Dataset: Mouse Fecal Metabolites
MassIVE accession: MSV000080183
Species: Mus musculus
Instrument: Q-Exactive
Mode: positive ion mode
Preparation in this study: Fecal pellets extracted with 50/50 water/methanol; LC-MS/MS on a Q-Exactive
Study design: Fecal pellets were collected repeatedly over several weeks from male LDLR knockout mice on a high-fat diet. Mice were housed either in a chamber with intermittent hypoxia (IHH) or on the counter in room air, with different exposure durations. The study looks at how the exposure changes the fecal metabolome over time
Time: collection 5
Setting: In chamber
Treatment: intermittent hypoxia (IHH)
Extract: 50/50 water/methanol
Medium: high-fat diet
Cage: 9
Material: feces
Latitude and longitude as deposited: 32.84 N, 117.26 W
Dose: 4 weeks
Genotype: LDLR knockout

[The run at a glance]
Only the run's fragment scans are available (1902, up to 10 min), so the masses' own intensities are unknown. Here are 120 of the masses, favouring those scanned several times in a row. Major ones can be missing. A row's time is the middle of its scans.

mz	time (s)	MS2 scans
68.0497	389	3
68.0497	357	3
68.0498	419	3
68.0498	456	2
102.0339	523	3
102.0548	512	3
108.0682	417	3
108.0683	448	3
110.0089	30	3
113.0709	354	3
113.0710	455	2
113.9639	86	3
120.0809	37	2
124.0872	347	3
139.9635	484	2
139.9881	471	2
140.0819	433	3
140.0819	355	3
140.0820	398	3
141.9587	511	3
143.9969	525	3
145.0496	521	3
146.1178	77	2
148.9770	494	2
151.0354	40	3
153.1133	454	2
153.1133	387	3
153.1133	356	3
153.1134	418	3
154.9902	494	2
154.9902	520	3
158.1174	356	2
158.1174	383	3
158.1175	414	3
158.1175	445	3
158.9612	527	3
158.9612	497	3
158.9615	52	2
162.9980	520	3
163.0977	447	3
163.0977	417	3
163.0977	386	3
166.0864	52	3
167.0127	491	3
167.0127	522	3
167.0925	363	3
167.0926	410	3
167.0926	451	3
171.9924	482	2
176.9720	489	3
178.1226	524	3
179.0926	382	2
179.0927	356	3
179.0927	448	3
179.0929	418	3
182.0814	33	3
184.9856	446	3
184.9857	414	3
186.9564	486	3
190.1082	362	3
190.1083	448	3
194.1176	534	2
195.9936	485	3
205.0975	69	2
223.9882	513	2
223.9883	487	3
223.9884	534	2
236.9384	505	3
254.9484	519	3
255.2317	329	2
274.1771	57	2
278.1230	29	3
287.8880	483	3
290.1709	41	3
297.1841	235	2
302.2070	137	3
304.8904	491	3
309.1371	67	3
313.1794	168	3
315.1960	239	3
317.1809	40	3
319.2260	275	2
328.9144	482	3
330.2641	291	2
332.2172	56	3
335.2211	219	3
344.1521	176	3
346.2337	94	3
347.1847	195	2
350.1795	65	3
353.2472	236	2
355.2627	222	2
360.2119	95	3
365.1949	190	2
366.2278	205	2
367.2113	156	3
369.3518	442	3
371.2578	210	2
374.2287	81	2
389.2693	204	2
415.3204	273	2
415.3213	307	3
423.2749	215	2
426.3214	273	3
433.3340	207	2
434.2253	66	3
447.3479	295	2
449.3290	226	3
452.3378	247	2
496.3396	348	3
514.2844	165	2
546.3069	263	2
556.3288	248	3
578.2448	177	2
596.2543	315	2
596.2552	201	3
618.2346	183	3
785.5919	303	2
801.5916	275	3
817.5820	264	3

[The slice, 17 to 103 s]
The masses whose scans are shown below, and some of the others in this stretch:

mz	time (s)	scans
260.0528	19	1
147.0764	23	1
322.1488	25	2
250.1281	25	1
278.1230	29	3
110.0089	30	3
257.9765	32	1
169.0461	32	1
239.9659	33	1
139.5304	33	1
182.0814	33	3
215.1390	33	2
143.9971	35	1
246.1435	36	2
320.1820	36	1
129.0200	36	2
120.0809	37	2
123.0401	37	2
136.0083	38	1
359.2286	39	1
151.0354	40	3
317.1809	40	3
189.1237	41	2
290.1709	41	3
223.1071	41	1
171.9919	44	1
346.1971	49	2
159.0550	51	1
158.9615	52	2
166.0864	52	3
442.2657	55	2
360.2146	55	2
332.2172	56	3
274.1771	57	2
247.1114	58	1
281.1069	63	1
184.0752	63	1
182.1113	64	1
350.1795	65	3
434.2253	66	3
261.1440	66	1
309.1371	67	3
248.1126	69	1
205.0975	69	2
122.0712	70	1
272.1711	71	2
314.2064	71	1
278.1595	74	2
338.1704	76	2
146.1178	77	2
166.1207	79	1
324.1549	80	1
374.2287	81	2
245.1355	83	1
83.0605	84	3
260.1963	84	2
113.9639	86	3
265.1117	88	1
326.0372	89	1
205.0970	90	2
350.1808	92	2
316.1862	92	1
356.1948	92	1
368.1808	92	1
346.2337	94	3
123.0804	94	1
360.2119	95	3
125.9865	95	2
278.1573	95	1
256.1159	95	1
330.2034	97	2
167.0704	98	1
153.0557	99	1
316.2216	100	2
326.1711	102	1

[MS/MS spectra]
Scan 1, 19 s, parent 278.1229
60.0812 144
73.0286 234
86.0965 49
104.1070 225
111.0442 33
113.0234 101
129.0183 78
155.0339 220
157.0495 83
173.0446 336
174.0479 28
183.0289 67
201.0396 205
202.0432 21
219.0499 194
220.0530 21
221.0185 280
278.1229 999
The ion is C11H20NO7+. (p = 0.91).
Peak assignments:
60.0812 C3H10N+
73.0286 C3H5O2+
86.0965 C5H12N+
104.1070 C5H14NO+
111.0442 C6H7O2+
113.0234 C5H5O3+
129.0183 C5H5O4+
157.0495 C7H9O4+
173.0446 C7H9O5+
183.0289 C8H7O5+
201.0396 C8H9O6+
219.0499 C8H11O7+ loss of C3H9N
278.1229 C11H20NO7+ precursor

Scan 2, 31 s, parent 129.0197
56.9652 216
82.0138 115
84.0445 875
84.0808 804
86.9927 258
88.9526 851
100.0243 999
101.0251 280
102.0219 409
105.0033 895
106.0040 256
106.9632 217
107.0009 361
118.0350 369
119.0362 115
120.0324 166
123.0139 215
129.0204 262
No annotation.

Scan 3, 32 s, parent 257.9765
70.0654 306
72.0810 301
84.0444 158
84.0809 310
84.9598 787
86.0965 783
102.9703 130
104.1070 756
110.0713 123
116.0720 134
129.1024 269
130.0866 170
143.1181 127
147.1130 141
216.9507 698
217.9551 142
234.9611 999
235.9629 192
Unknown.

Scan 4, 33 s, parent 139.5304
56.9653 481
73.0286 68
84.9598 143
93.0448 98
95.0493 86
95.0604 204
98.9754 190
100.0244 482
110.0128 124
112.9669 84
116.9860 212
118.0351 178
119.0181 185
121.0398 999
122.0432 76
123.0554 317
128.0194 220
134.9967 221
Not annotated.

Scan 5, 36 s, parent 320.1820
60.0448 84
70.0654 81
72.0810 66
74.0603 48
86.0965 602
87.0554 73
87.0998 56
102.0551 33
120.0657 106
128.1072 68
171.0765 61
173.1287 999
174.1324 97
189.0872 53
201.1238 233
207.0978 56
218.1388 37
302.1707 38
C13H26N3O6+; most likely C13H25N3O6 as [M+H]+. No structure assigned. (p = 0.96).
Peak assignments:
60.0448 C2H6NO+
70.0654 C4H8N+
72.0810 C4H10N+
74.0603 C3H8NO+
86.0965 C5H12N+
87.0554 C3H7N2O+
120.0657 C4H10NO3+
128.1072 C7H14NO+
171.0765 C7H11N2O3+
173.1287 C8H17N2O2+
189.0872 C7H13N2O4+
201.1238 C9H17N2O3+
207.0978 C7H15N2O5+

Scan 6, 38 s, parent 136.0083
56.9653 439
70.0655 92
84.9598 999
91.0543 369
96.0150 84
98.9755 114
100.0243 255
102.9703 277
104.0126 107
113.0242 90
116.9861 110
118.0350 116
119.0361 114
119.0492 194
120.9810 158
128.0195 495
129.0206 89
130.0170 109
No annotation.

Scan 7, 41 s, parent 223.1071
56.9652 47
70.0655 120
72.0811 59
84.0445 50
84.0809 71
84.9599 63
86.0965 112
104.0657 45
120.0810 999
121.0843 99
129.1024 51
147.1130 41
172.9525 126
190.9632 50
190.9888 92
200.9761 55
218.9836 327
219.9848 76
C11H15N2O3+; most likely C11H14N2O3 as [M+H]+. No structure assigned. (p = 0.91).
Peak assignments:
70.0655 C4H8N+
72.0811 C4H10N+
84.0445 C4H6NO+
84.0809 C5H10N+
86.0965 C5H12N+
120.0810 C8H10N+

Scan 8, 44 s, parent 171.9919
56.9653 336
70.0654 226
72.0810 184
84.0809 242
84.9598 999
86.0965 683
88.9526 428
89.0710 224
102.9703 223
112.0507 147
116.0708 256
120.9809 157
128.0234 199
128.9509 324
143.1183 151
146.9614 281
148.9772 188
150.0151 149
No confident match or formula.

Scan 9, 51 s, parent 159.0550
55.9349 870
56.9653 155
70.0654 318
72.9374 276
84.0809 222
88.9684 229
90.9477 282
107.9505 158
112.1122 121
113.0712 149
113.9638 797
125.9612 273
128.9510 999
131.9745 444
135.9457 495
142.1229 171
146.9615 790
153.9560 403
Fragments with one fitting formula: 84.0809 C5H10N+. Commonly read as 84.0809 (lysine or pipecolate immonium), though other structures fit.

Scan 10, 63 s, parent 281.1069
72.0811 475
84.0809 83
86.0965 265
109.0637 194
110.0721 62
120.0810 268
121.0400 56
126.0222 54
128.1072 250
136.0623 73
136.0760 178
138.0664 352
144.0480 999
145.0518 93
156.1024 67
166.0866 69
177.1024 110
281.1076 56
Fragments with one fitting formula: 120.0810 C8H10N+, 86.0965 C5H12N+, 84.0809 C5H10N+, 72.0811 C4H10N+. Commonly read as 120.0810 (phenylalanine immonium), 86.0965 (leucine or isoleucine immonium), though other structures fit. Formula candidates: C12H17N4O2S+, score 0.49.

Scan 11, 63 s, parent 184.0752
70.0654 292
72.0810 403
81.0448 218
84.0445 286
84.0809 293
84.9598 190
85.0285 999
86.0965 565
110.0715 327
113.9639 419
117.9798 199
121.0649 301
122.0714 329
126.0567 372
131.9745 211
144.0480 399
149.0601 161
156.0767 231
Fragments with one fitting formula: 86.0965 C5H12N+, 84.0445 C4H6NO+, 72.0810 C4H10N+, 70.0654 C4H8N+. Commonly read as 86.0965 (leucine or isoleucine immonium), 84.0445 (glutamate or glutamine fragment), 70.0654 (proline immonium), though other structures fit.

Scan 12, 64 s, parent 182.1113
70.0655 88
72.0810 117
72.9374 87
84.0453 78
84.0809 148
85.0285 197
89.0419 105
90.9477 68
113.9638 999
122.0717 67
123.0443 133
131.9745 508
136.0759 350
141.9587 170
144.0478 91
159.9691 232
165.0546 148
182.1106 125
Unknown.

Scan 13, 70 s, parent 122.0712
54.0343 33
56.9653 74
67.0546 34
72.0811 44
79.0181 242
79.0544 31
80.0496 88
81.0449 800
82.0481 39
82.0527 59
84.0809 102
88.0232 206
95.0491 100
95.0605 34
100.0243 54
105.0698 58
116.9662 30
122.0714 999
The ion is C6H8N3+. (p = 1.00).
Peak assignments:
54.0343 C3H4N+ loss of C3H4N2
67.0546 C5H7+ loss of CHN3
80.0496 C5H6N+ loss of CH2N2
81.0449 C4H5N2+ loss of C2H3N
95.0605 C5H7N2+ loss of HCN
122.0714 C6H8N3+ precursor

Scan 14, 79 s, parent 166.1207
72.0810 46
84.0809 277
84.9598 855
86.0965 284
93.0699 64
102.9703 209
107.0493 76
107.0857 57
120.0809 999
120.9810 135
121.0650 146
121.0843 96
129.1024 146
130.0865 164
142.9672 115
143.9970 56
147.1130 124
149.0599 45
Fragments with one fitting formula: 120.0809 C8H10N+, 86.0965 C5H12N+, 84.0809 C5H10N+. Commonly read as 120.0809 (phenylalanine immonium), 86.0965 (leucine or isoleucine immonium), 84.0809 (lysine or pipecolate immonium), though other structures fit.

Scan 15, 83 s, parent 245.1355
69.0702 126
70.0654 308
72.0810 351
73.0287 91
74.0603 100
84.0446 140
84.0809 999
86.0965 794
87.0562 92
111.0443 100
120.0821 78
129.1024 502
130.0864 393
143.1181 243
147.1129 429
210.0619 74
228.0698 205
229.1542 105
Fragments with one fitting formula: 86.0965 C5H12N+, 84.0809 C5H10N+, 84.0446 C4H6NO+, 69.0702 C5H9+. Commonly read as 86.0965 (leucine or isoleucine immonium), 84.0809 (lysine or pipecolate immonium), though other structures fit.

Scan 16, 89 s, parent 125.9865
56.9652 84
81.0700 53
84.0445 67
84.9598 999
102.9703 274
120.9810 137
Reads as calcium adduct ion (CaC3H4NO2+). (p = 0.65)

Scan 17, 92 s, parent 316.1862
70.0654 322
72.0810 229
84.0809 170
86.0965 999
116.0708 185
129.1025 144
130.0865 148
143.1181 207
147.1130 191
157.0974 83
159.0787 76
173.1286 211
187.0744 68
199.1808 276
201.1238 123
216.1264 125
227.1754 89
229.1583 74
C14H26N3O5+; most likely C14H25N3O5 as [M+H]+. No structure assigned. (p = 0.94). Likely class: Carboxylic acids and derivatives.
Peak assignments:
70.0654 C4H8N+
72.0810 C4H10N+
84.0809 C5H10N+
86.0965 C5H12N+
116.0708 C5H10NO2+
129.1025 C6H13N2O+
130.0865 C6H12NO2+
143.1181 C7H15N2O+
147.1130 C6H15N2O2+
157.0974 C7H13N2O2+
173.1286 C8H17N2O2+
187.0744 C12H11O2+
199.1808 C11H23N2O+
201.1238 C9H17N2O3+
216.1264 C13H16N2O+•
227.1754 C12H23N2O2+ loss of C2H3NO3
Candidates for C14H25N3O5 [M+H]+, with the chance of each:
Ser-Ile-Pro, CCC(C)C(NC(=O)C(N)CO)C(=O)N1CCCC1C(=O)O: 0.17
Ser-Leu-Pro, CC(C)CC(NC(=O)C(N)CO)C(=O)N1CCCC1C(=O)O: 0.05
Ile-Ser-Pro, CCC(C)C(N)C(=O)NC(CO)C(=O)N1CCCC1C(=O)O: 0.05
not listed: 0.73

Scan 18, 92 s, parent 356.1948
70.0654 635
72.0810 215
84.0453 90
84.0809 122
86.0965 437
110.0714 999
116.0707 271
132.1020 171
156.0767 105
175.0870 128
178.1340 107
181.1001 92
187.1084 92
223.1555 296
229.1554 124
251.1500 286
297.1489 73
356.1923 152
[M+H]+ of C15H25N5O5; a weak lead is CCC(C)C(NC(=O)C(N)Cc1cnc[nH]1)C(=O)NC(CO)C(=O)O or something close to it. (p = 0.50).
Peak assignments:
70.0654 C4H8N+
72.0810 C4H10N+
84.0453 C4H6NO+
84.0809 C5H10N+
86.0965 C5H12N+
110.0714 C5H8N3+
116.0707 C5H10NO2+
132.1020 C6H14NO2+
156.0767 C6H10N3O2+
175.0870 C10H11N2O+
178.1340 C10H16N3+
187.1084 C8H15N2O3+
229.1554 C11H21N2O3+
251.1500 C12H19N4O2+
356.1923 C15H26N5O5+ precursor

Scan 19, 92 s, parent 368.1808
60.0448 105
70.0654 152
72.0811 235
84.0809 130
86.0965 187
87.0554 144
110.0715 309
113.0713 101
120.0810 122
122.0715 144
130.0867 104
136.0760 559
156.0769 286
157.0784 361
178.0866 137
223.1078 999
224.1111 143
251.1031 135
[M+H]+ of C17H25N3O6; a weak lead is Ser-Tyr-Val, CC(C)C(NC(=O)C(Cc1ccc(O)cc1)NC(=O)C(N)CO)C(=O)O or something close to it. (p = 0.66).
Peak assignments:
60.0448 C2H6NO+
70.0654 C4H8N+
72.0811 C4H10N+
84.0809 C5H10N+
86.0965 C5H12N+
87.0554 C3H7N2O+
110.0715 C5H8N3+
113.0713 C5H9N2O+
120.0810 C8H10N+
122.0715 C6H8N3+
130.0867 C6H12NO2+
136.0760 C8H10NO+
156.0769 C6H10N3O2+
178.0866 C10H12NO2+
223.1078 C11H15N2O3+
251.1031 C12H15N2O4+

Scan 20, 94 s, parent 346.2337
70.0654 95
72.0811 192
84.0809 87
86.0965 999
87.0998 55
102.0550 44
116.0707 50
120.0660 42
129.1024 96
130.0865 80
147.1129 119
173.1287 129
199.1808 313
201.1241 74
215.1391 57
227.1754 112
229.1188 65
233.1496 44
[M+H]+ of C16H31N3O5; a weak lead is Leu-Leu-Thr, CC(C)CC(N)C(=O)NC(CC(C)C)C(=O)NC(C(=O)O)C(C)O or something close to it. (p = 0.50). Likely class: Polypeptides.
Peak assignments:
70.0654 C4H8N+
72.0811 C4H10N+
84.0809 C5H10N+
86.0965 C5H12N+
102.0550 C4H8NO2+
116.0707 C5H10NO2+
120.0660 C4H10NO3+
129.1024 C6H13N2O+
130.0865 C6H12NO2+
147.1129 C6H15N2O2+
173.1287 C8H17N2O2+
199.1808 C11H23N2O+
201.1241 C9H17N2O3+
215.1391 C10H19N2O3+
227.1754 C12H23N2O2+
229.1188 C10H17N2O4+
233.1496 C10H21N2O4+

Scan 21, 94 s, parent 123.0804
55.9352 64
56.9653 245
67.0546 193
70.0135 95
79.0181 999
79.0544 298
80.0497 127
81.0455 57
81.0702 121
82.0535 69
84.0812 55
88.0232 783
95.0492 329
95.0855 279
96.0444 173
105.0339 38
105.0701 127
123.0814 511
C8H11O+; most likely C8H10O as [M+H]+. No structure assigned. (p = 0.93).
Peak assignments:
67.0546 C5H7+ loss of C3H4O
79.0181 C5H3O+ loss of C3H8
79.0544 C6H7+ loss of C2H4O
81.0702 C6H9+ loss of C2H2O
95.0492 C6H7O+ loss of C2H4
95.0855 C7H11+ loss of CO
105.0701 C8H9+ loss of H2O
123.0814 C8H11O+ precursor

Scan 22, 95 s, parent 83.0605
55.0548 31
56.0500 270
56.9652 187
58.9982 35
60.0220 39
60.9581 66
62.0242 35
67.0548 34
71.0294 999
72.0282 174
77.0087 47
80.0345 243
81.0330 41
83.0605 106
Tentative composition C4H7N2+. This spectrum alone may not be enough to confirm it. Much of the strong signal is not assigned to this ion.

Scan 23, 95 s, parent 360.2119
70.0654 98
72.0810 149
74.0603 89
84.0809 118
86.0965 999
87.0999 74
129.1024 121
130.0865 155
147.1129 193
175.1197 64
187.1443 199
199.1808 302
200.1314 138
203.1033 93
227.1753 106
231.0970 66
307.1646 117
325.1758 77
[M+H]+ of C16H29N3O6; a weak lead is Leu-Asp-Ile, CCC(C)C(NC(=O)C(CC(=O)O)NC(=O)C(N)CC(C)C)C(=O)O or something close to it. (p = 0.51).
Peak assignments:
70.0654 C4H8N+
72.0810 C4H10N+
74.0603 C3H8NO+
84.0809 C5H10N+
86.0965 C5H12N+
129.1024 C6H13N2O+
130.0865 C6H12NO2+
147.1129 C6H15N2O2+
187.1443 C9H19N2O2+
199.1808 C11H23N2O+
200.1314 C13H16N2+•
203.1033 C8H15N2O4+
227.1753 C12H23N2O2+
231.0970 C9H15N2O5+
307.1646 C16H23N2O4+ loss of 2 H2O + NH3
325.1758 C16H25N2O5+ loss of H2O + NH3

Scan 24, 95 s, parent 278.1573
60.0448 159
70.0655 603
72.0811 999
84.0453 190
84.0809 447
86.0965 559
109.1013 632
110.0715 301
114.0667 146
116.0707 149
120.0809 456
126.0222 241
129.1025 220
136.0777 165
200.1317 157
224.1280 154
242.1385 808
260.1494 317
Fragments with one fitting formula: 120.0809 C8H10N+, 109.1013 C8H13+, 86.0965 C5H12N+, 84.0809 C5H10N+, 84.0453 C4H6NO+, 72.0811 C4H10N+, 70.0655 C4H8N+, 60.0448 C2H6NO+. Commonly read as 120.0809 (phenylalanine immonium), 86.0965 (leucine or isoleucine immonium), 84.0809 (lysine or pipecolate immonium), though other structures fit.

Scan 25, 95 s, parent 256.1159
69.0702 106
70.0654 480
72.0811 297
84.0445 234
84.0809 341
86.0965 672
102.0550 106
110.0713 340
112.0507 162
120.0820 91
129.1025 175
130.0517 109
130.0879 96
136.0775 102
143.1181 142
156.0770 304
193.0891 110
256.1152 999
[M+Na]+ of C10H19NO5; best candidate, uncertain: Hopantenic acid, CC(C)(CO)C(O)C(=O)NCCCC(=O)O. (p = 0.63).
Peak assignments:
69.0702 C5H9+
70.0654 C4H8N+
72.0811 C4H10N+
84.0445 C4H6NO+
84.0809 C5H10N+
86.0965 C5H12N+
102.0550 C4H8NO2+
120.0820 C8H10N+
256.1152 C10H19NNaO5+ precursor
Candidates for C10H19NO5 [M+Na]+, with the chance of each:
Hopantenic acid, CC(C)(CO)C(O)C(=O)NCCCC(=O)O: 0.63
not listed: 0.37

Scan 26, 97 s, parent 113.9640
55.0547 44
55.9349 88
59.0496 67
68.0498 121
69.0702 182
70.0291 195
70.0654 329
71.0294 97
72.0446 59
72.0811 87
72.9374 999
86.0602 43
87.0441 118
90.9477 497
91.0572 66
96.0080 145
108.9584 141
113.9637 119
Reads as iron adduct ion (FeC2H4NO+). (p = 0.97)

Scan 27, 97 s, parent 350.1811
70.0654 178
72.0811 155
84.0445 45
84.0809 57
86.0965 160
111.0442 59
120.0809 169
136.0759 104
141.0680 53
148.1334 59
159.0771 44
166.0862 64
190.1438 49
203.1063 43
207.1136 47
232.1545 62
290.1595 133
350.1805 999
Tentative composition C15H28NO8+. (p = 0.86).
Peak assignments:
70.0654 C4H8N+
72.0811 C4H10N+
84.0445 C4H6NO+
84.0809 C5H10N+
86.0965 C5H12N+
111.0442 C6H7O2+
120.0809 C8H10N+
136.0759 C8H10NO+
148.1334 C7H18NO2+
166.0862 C9H12NO2+
190.1438 C9H20NO3+
203.1063 C13H15O2+
232.1545 C11H22NO4+
290.1595 C13H24NO6+ loss of C2H4O2
350.1805 C15H28NO8+ precursor

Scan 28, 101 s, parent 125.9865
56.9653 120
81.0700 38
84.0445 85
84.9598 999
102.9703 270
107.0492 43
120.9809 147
Reads as calcium adduct ion (CaC3H4NO2+). (p = 0.65)

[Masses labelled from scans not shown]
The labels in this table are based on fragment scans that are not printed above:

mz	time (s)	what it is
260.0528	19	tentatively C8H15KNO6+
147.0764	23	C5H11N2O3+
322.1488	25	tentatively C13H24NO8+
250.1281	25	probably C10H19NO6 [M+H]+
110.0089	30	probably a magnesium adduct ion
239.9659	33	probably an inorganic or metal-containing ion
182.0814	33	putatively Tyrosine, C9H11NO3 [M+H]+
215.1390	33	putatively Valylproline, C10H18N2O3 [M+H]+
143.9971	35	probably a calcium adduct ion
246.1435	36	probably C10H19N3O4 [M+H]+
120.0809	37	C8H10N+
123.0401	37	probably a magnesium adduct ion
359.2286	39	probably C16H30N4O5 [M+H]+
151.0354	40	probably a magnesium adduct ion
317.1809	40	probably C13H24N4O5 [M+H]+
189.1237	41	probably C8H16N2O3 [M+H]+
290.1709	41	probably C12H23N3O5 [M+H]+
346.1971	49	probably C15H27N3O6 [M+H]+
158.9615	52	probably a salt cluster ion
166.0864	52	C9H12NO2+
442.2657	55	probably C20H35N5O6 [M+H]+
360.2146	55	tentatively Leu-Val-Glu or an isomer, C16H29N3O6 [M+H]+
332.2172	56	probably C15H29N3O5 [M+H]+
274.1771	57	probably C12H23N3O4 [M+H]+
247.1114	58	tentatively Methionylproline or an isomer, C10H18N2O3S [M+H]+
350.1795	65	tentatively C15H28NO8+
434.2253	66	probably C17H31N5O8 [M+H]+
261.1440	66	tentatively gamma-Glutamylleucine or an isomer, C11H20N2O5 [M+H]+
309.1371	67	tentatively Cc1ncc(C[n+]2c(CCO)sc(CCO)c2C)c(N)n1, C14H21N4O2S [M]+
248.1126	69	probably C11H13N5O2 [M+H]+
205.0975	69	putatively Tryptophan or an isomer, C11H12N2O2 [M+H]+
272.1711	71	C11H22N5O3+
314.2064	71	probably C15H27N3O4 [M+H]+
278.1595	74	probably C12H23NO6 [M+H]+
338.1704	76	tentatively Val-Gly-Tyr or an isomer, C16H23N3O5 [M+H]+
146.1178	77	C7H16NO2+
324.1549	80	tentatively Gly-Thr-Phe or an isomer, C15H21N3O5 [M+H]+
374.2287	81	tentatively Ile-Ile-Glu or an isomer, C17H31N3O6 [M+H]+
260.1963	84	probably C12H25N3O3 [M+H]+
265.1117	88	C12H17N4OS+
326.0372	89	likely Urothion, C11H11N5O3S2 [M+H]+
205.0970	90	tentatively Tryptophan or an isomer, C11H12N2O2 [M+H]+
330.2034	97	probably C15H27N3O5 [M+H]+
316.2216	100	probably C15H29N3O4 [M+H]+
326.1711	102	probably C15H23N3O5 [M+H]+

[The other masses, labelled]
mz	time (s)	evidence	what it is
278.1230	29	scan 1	C11H20NO7+
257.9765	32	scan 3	no label
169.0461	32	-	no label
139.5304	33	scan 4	no label
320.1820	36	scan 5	probably C13H25N3O6 [M+H]+
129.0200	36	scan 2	no label
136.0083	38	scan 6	no label
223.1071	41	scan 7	probably C11H14N2O3 [M+H]+
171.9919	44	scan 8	no label
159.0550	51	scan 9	no label
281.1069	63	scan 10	no label
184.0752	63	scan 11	no label
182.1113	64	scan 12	no label
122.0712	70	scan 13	C6H8N3+
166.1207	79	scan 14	no label
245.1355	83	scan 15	no label
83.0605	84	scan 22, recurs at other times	tentatively C4H7N2+ (the spectrum may be mixed) (perhaps background, or a peak's tail)
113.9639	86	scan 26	probably an iron adduct ion
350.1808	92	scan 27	tentatively C15H28NO8+
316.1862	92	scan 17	probably C14H25N3O5 [M+H]+
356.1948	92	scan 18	tentatively CCC(C)C(NC(=O)C(N)Cc1cnc[nH]1)C(=O)NC(CO)C(=O)O or an isomer, C15H25N5O5 [M+H]+
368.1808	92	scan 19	tentatively Ser-Tyr-Val or an isomer, C17H25N3O6 [M+H]+
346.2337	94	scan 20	tentatively Leu-Leu-Thr or an isomer, C16H31N3O5 [M+H]+
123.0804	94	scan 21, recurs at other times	probably C8H10O [M+H]+ (perhaps background, or a peak's tail)
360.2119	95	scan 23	tentatively Leu-Asp-Ile or an isomer, C16H29N3O6 [M+H]+
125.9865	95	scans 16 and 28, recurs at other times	probably a calcium adduct ion (perhaps background, or a peak's tail)
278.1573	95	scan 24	no label
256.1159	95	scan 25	tentatively Hopantenic acid, C10H19NO5 [M+Na]+
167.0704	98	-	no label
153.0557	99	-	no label